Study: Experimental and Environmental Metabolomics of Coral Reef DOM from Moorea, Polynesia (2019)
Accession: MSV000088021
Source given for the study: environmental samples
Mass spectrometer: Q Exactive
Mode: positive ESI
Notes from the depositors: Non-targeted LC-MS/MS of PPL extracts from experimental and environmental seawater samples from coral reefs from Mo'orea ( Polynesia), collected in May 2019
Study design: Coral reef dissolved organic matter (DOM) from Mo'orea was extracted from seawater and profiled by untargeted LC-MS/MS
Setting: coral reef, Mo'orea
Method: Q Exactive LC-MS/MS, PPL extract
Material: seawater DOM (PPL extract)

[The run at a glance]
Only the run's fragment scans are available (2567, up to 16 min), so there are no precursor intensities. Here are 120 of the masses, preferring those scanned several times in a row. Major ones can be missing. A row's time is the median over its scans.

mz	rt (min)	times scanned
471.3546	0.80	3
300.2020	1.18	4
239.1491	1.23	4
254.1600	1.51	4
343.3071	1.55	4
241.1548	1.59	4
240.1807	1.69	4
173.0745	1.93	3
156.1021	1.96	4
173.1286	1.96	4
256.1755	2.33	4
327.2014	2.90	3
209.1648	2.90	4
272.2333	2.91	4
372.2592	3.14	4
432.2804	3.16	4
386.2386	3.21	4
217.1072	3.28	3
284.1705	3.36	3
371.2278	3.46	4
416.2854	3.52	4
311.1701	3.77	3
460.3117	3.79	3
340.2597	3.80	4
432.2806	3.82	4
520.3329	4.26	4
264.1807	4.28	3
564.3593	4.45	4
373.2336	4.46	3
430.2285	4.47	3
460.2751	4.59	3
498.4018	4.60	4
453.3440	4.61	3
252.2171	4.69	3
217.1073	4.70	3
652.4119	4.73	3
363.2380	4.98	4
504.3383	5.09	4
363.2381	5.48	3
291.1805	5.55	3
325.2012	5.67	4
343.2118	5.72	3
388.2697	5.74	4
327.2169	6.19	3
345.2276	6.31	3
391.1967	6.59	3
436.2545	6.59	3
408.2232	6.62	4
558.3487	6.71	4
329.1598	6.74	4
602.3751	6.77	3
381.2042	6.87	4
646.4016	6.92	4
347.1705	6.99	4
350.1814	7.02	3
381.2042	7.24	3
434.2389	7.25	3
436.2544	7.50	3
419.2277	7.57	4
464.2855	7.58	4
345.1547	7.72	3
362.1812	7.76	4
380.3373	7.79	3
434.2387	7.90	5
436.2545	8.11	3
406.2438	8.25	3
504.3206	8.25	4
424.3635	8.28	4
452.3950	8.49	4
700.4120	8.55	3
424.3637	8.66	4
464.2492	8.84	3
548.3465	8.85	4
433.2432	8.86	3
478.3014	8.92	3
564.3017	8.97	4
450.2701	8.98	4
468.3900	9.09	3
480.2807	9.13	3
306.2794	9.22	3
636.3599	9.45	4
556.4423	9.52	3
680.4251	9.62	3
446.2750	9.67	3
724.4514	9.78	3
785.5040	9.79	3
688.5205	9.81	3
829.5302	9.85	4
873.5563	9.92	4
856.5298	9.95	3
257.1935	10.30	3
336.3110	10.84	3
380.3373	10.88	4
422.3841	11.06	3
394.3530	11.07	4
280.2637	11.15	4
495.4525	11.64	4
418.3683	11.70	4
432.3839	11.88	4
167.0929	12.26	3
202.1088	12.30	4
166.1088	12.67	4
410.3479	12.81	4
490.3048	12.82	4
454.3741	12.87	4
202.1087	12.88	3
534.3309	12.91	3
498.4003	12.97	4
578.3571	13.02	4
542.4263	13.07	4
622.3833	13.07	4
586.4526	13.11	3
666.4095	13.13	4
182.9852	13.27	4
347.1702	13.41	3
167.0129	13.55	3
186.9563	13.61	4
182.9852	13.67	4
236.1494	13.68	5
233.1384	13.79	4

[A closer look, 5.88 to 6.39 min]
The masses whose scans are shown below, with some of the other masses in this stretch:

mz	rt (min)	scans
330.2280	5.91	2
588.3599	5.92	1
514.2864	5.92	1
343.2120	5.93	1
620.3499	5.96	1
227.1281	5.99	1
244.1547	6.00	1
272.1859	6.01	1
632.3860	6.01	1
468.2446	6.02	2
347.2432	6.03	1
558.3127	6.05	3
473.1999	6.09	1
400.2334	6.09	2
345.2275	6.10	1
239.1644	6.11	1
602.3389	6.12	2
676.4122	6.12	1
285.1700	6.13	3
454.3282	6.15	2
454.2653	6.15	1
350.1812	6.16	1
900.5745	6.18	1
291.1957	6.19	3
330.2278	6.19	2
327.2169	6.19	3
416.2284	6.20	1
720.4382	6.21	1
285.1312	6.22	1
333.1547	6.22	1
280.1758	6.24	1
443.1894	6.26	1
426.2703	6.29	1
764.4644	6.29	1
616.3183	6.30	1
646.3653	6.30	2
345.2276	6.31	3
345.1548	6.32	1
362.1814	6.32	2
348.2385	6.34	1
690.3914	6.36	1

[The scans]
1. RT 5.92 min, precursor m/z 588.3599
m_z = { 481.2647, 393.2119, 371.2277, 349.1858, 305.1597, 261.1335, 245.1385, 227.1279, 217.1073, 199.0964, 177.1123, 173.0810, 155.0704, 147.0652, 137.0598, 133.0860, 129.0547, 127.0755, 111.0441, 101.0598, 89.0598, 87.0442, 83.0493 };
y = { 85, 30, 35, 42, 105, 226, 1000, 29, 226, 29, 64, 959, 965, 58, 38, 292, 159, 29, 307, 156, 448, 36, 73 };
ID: Fragment formulas: 245.1385 C12H21O5+, 155.0704 C8H11O3+. C26H54NO13+; most likely C26H50O13 as [M+NH4]+. No structure assigned. (p = 0.94)

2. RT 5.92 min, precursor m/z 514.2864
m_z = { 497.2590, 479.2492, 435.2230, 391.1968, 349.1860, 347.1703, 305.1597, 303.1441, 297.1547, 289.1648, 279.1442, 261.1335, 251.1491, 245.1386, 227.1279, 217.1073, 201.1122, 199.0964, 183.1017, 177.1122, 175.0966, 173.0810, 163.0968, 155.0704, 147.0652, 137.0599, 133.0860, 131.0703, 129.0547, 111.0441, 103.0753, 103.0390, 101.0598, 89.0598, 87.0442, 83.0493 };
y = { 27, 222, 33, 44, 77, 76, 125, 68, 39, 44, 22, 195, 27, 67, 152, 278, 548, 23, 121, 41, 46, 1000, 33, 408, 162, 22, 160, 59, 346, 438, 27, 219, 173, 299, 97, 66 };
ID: Mass differences fit H2O + NH3 to 479.2492. Fragments: 201.1122 C10H17O4+, 173.0810 C8H13O4+, 155.0704 C8H11O3+, 129.0547 C6H9O3+, 111.0441 C6H7O2+, 89.0598 C4H9O2+. Ion formula probably C22H44NO12+. (p = 0.81)

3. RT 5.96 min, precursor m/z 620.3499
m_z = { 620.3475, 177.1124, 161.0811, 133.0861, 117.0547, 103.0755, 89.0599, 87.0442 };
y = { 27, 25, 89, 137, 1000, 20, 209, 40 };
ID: Fragments: 161.0811 C7H13O4+, 117.0547 C5H9O3+, 89.0599 C4H9O2+, 87.0442 C4H7O2+. C26H54NO15+; most likely C26H50O15 as [M+NH4]+. No structure assigned. (p = 0.99).
Possible structures for C26H50O15 [M+NH4]+ (probability):
  COC(=O)COCCOCCOCCOCCOCCOCCOCCOCCOCCOCCOCC(=O)OC: 0.45
  O=C(O)CCOCCOCCOCCOCCOCCOCCOCCOCCOCCOCCOCCC(=O)O: 0.24
  none of these: 0.31

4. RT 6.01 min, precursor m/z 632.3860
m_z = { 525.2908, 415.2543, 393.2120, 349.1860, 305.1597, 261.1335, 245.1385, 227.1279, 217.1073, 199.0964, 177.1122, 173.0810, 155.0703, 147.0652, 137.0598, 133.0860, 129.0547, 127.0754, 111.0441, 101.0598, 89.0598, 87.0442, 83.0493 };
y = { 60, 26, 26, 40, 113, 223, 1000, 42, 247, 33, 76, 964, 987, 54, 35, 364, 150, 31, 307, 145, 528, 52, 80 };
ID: Fragment formulas: 245.1385 C12H21O5+, 155.0703 C8H11O3+. [M+NH4]+ of C28H54O14; a weak lead is CCOCCOCCOCCOCCOCCOCCOCCOCCOCCOCCOC(=O)CCCCC(=O)O or something close to it. (p = 0.50).
Possible structures for C28H54O14 [M+NH4]+ (probability):
  CCOCCOCCOCCOCCOCCOCCOCCOCCOCCOCCOC(=O)CCCCC(=O)O: 0.40
  none of these: 0.60

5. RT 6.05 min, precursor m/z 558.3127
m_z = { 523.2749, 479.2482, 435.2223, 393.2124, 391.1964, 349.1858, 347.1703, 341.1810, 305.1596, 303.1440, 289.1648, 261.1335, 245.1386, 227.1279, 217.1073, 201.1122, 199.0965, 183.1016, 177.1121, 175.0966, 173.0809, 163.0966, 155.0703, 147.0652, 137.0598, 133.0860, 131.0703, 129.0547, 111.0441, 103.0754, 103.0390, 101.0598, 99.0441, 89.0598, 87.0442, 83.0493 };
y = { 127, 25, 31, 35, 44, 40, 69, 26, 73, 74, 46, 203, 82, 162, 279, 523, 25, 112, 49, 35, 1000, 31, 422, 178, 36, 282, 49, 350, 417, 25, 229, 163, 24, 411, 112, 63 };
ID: Fragment formulas: 201.1122 C10H17O4+, 173.0809 C8H13O4+, 155.0703 C8H11O3+. C24H48NO13+; most likely C24H44O13 as [M+NH4]+. No structure assigned. (p = 0.97)

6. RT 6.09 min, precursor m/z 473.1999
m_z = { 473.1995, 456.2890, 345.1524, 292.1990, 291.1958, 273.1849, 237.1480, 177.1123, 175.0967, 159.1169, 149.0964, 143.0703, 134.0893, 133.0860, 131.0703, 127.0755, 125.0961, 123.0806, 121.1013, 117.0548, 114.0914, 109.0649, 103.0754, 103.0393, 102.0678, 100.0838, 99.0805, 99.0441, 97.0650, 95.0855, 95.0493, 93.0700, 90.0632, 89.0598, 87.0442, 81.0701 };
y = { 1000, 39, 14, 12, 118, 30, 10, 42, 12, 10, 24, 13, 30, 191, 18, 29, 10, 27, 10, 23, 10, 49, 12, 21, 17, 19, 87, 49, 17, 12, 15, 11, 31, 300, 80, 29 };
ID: C20H34NaO11+; most likely C20H34O11 as [M+Na]+. No structure assigned. Another ion of the same compound would help confirm this. (p = 0.92)

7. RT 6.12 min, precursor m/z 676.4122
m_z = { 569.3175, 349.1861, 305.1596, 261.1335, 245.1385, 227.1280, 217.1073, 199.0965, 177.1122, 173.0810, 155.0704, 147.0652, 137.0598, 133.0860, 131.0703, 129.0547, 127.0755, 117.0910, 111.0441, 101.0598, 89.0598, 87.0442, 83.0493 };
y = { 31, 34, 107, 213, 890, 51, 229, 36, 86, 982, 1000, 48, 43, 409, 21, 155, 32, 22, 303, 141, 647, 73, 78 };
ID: Fragments with one fitting formula: 173.0810 C8H13O4+, 155.0704 C8H11O3+, 129.0547 C6H9O3+, 111.0441 C6H7O2+, 89.0598 C4H9O2+. Commonly read as 89.0598 (polyethylene glycol unit), though other structures fit. Formula candidates: C30H62NO15+ 0.36.

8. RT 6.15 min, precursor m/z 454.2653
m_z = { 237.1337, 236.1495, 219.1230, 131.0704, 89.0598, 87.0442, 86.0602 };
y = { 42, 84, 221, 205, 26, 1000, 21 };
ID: Formula candidates: C20H40NO10+ 0.90. Top candidate: [M+NH4]+ of C20H36O10. Under C20H40NO10+: fragments: 236.1495 C10H22NO5+, 219.1230 C10H19O5+, 131.0704 C6H11O3+, 87.0442 C4H7O2+.

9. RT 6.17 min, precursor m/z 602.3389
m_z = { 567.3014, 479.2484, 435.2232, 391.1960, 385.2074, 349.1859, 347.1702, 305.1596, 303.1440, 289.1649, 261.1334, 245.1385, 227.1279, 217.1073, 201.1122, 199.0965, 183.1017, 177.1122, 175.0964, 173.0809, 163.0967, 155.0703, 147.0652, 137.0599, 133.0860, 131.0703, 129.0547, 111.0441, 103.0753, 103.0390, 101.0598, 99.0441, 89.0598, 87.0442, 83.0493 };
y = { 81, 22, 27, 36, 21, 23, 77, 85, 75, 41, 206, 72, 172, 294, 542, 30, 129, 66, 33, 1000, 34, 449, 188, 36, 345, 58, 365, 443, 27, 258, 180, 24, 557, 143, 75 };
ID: Fragment formulas: 201.1122 C10H17O4+, 173.0809 C8H13O4+, 155.0703 C8H11O3+, 129.0547 C6H9O3+, 111.0441 C6H7O2+, 89.0598 C4H9O2+. C26H52NO14+; most likely C26H48O14 as [M+NH4]+. No structure assigned. (p = 0.99) Likely class: Carboxylic acids and derivatives.

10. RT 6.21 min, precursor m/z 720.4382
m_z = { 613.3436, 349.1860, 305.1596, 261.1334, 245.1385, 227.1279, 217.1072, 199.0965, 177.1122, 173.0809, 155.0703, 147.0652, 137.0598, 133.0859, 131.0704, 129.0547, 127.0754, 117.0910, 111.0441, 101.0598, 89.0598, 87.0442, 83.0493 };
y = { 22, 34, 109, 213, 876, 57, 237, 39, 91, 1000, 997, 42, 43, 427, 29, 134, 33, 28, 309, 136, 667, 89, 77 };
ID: Ion formula probably C32H66NO16+. The call may need more than this one scan. (p = 0.63)

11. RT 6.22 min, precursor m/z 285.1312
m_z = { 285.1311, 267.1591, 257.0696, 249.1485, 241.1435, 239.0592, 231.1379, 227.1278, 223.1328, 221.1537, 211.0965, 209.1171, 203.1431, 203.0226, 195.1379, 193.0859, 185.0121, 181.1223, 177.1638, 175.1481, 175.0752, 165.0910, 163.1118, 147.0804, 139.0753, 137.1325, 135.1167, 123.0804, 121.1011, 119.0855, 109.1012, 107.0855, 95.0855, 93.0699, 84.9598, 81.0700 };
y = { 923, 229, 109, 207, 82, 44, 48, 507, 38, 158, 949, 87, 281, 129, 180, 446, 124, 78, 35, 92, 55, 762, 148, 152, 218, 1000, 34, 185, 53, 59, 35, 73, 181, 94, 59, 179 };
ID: C12H22NaO6+; most likely C12H22O6 as [M+Na]+. No structure assigned. Another ion of the same compound would help confirm this. (p = 0.92)

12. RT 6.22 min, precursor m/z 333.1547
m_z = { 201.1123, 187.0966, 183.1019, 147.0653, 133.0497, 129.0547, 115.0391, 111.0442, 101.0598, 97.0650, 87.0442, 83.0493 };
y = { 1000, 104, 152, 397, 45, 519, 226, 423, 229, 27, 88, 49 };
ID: Mass differences fit C5H8O4 to 201.1123, C6H10O4 to 187.0966. Assigned product ions: 201.1123 C10H17O4+, 129.0547 C6H9O3+. C15H25O8+; most likely C15H24O8 as [M+H]+. No structure assigned. (p = 0.89)

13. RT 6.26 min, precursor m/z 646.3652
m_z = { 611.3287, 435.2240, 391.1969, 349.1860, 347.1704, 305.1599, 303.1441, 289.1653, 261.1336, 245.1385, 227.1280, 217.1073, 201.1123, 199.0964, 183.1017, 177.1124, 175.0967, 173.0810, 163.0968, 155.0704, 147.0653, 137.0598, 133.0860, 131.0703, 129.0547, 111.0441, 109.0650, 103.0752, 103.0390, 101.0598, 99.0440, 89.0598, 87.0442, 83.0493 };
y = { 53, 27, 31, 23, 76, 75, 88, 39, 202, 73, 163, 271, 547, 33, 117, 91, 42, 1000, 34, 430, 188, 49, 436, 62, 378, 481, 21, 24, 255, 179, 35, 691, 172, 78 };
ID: Peaks explained: 173.0810 C8H13O4+, 89.0598 C4H9O2+. C28H56NO15+; most likely C28H52O15 as [M+NH4]+. No structure assigned. (p = 0.99)

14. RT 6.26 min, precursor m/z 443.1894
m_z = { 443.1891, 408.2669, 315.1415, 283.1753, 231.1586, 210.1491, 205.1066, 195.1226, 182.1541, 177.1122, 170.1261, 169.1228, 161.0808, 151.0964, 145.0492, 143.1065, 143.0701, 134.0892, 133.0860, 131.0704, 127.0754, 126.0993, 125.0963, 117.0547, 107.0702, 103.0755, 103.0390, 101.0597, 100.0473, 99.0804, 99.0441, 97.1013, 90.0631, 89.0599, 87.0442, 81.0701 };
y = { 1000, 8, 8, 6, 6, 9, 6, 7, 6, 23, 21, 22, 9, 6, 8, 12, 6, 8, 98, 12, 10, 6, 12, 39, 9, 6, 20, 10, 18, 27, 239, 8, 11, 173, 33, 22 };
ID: C19H32NaO10+; most likely C19H32O10 as [M+Na]+. No structure assigned. Another ion of the same compound would help confirm this. (p = 0.91)

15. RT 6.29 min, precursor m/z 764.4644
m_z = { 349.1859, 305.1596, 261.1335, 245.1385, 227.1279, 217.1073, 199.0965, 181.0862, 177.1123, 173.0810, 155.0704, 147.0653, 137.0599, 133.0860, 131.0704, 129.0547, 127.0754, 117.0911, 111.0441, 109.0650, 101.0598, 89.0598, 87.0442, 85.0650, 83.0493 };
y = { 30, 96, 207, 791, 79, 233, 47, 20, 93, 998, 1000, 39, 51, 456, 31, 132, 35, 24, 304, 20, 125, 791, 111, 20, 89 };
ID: Fragments with one fitting formula: 173.0810 C8H13O4+, 155.0704 C8H11O3+, 129.0547 C6H9O3+, 111.0441 C6H7O2+, 89.0598 C4H9O2+. Commonly read as 89.0598 (polyethylene glycol unit), though other structures fit.

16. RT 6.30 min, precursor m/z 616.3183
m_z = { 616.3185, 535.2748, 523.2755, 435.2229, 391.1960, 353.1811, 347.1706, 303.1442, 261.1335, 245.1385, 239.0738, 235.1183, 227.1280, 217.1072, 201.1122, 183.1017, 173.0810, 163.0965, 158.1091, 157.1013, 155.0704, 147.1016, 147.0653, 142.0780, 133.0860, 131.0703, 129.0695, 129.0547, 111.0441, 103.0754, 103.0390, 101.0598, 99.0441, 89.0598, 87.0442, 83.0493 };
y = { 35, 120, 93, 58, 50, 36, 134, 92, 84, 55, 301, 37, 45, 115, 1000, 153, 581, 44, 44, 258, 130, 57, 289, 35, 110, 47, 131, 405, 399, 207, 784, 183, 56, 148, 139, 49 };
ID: Formula candidates: C26H50NO15+ 0.89. Top candidate: [M+NH4]+ of C26H46O15. Under C26H50NO15+: fragments: 201.1122 C10H17O4+, 103.0390 C4H7O3+.

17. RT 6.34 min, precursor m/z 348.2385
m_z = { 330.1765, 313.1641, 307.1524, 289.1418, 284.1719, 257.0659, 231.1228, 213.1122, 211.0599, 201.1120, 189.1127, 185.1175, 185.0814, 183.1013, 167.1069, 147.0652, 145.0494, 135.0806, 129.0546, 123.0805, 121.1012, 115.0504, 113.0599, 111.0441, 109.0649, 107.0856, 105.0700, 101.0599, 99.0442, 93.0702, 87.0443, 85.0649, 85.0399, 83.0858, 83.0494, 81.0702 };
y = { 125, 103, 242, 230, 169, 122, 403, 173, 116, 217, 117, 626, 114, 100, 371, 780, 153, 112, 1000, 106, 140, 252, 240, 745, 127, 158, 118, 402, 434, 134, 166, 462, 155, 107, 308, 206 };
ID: Peaks explained: 147.0652 C6H11O4+, 129.0546 C6H9O3+, 111.0441 C6H7O2+. Ion formula probably C17H34NO6+. (p = 0.71).
Possible structures for C17H30O6 [M+NH4]+ (probability):
  6-O-(1-butoxy-1-oxopropan-2-yl) 1-O-butyl hexanedioate, CCCCOC(=O)CCCCC(=O)OC(C)C(=O)OCCCC: 0.29
  none of these: 0.71

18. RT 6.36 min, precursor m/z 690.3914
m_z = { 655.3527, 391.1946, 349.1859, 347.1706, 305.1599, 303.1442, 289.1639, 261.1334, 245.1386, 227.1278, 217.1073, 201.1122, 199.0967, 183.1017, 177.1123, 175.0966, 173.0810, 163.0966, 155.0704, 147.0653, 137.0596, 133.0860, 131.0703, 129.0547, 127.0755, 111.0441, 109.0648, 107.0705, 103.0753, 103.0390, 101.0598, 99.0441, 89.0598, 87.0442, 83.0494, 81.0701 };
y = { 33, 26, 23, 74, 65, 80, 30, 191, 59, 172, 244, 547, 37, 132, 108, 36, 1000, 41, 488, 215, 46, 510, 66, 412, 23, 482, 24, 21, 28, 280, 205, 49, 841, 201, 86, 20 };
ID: Ion formula probably C30H60NO16+. (p = 0.57).
Possible structures for C30H56O16 [M+NH4]+ (probability):
  CC(=O)OCCOCCOCCOCCOCCOCCOCCOCCOCCOCCOCCOC(=O)CCCCC(=O)O: 0.12
  COC(=O)CCOCCOCCOCCOCCOCCOCCOCCOCCOCCOCCOC(=O)CCCCC(=O)O: 0.08
  none of these: 0.80

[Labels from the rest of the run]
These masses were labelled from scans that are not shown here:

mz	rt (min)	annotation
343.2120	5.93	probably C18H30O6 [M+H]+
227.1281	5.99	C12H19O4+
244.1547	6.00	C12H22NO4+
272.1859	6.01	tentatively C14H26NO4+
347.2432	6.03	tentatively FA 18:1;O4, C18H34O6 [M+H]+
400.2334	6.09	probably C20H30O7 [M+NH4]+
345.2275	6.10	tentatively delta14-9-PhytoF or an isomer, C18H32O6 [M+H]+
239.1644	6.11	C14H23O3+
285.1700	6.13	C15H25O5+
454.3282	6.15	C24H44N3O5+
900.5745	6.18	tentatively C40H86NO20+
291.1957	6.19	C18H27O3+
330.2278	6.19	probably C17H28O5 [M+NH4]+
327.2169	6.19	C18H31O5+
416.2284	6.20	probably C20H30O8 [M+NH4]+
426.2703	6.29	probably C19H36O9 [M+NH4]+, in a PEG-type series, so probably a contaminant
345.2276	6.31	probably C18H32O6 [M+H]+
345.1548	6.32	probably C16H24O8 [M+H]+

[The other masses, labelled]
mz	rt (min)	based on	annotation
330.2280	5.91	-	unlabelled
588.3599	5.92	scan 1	probably C26H50O13 [M+NH4]+, in a PEG-type series, so probably a contaminant
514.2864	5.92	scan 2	tentatively C22H44NO12+, in a PEG-type series, so probably a contaminant
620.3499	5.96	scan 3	probably C26H50O15 [M+NH4]+
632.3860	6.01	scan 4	tentatively CCOCCOCCOCCOCCOCCOCCOCCOCCOCCOCCOC(=O)CCCCC(=O)O or an isomer, C28H54O14 [M+NH4]+, usually a lab contaminant
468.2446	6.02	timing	probably [M+NH4]+ of the molecule that gives 473.1999 (C20H34O11)
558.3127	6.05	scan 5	probably C24H44O13 [M+NH4]+, in a PEG-type series, so probably a contaminant
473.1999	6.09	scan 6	probably C20H34O11 [M+Na]+
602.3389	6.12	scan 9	probably C26H48O14 [M+NH4]+, in a PEG-type series, so probably a contaminant
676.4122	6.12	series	probably an ethoxylated polymer, one of a series 44.026 Da apart in neutral mass
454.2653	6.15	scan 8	unlabelled
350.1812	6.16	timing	probably [M+NH4]+ of the molecule that gives 333.1547 (C15H24O8)
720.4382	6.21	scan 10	tentatively C32H66NO16+, in a PEG-type series, so probably a contaminant
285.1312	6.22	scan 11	probably C12H22O6 [M+Na]+
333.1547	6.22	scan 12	probably C15H24O8 [M+H]+
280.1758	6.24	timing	probably [M+NH4]+ of the molecule that gives 285.1312 (C12H22O6)
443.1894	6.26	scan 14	probably C19H32O10 [M+Na]+
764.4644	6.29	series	probably an ethoxylated polymer, one of a series 44.026 Da apart in neutral mass
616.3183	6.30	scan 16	unlabelled
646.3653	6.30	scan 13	probably C28H52O15 [M+NH4]+, in a PEG-type series, so probably a contaminant
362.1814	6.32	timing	probably [M+NH4]+ of the molecule that gives 345.1548 (C16H24O8)
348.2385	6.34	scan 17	tentatively C17H34NO6+
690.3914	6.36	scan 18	tentatively C30H60NO16+, in a PEG-type series, so probably a contaminant

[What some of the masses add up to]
- At 6.09 min, 2 masses probably come from one molecule, C20H34O11: 473.1999 [M+Na]+ and 468.2446 [M+NH4]+.
- At 6.22 min, 2 masses probably come from one molecule, C12H22O6: 285.1312 [M+Na]+ and 280.1758 [M+NH4]+.
- At 6.22 min, 2 masses probably come from one molecule, C15H24O8: 333.1547 [M+H]+ and 350.1812 [M+NH4]+.
- At 6.32 min, 2 masses probably come from one molecule, C16H24O8: 345.1548 [M+H]+ and 362.1814 [M+NH4]+.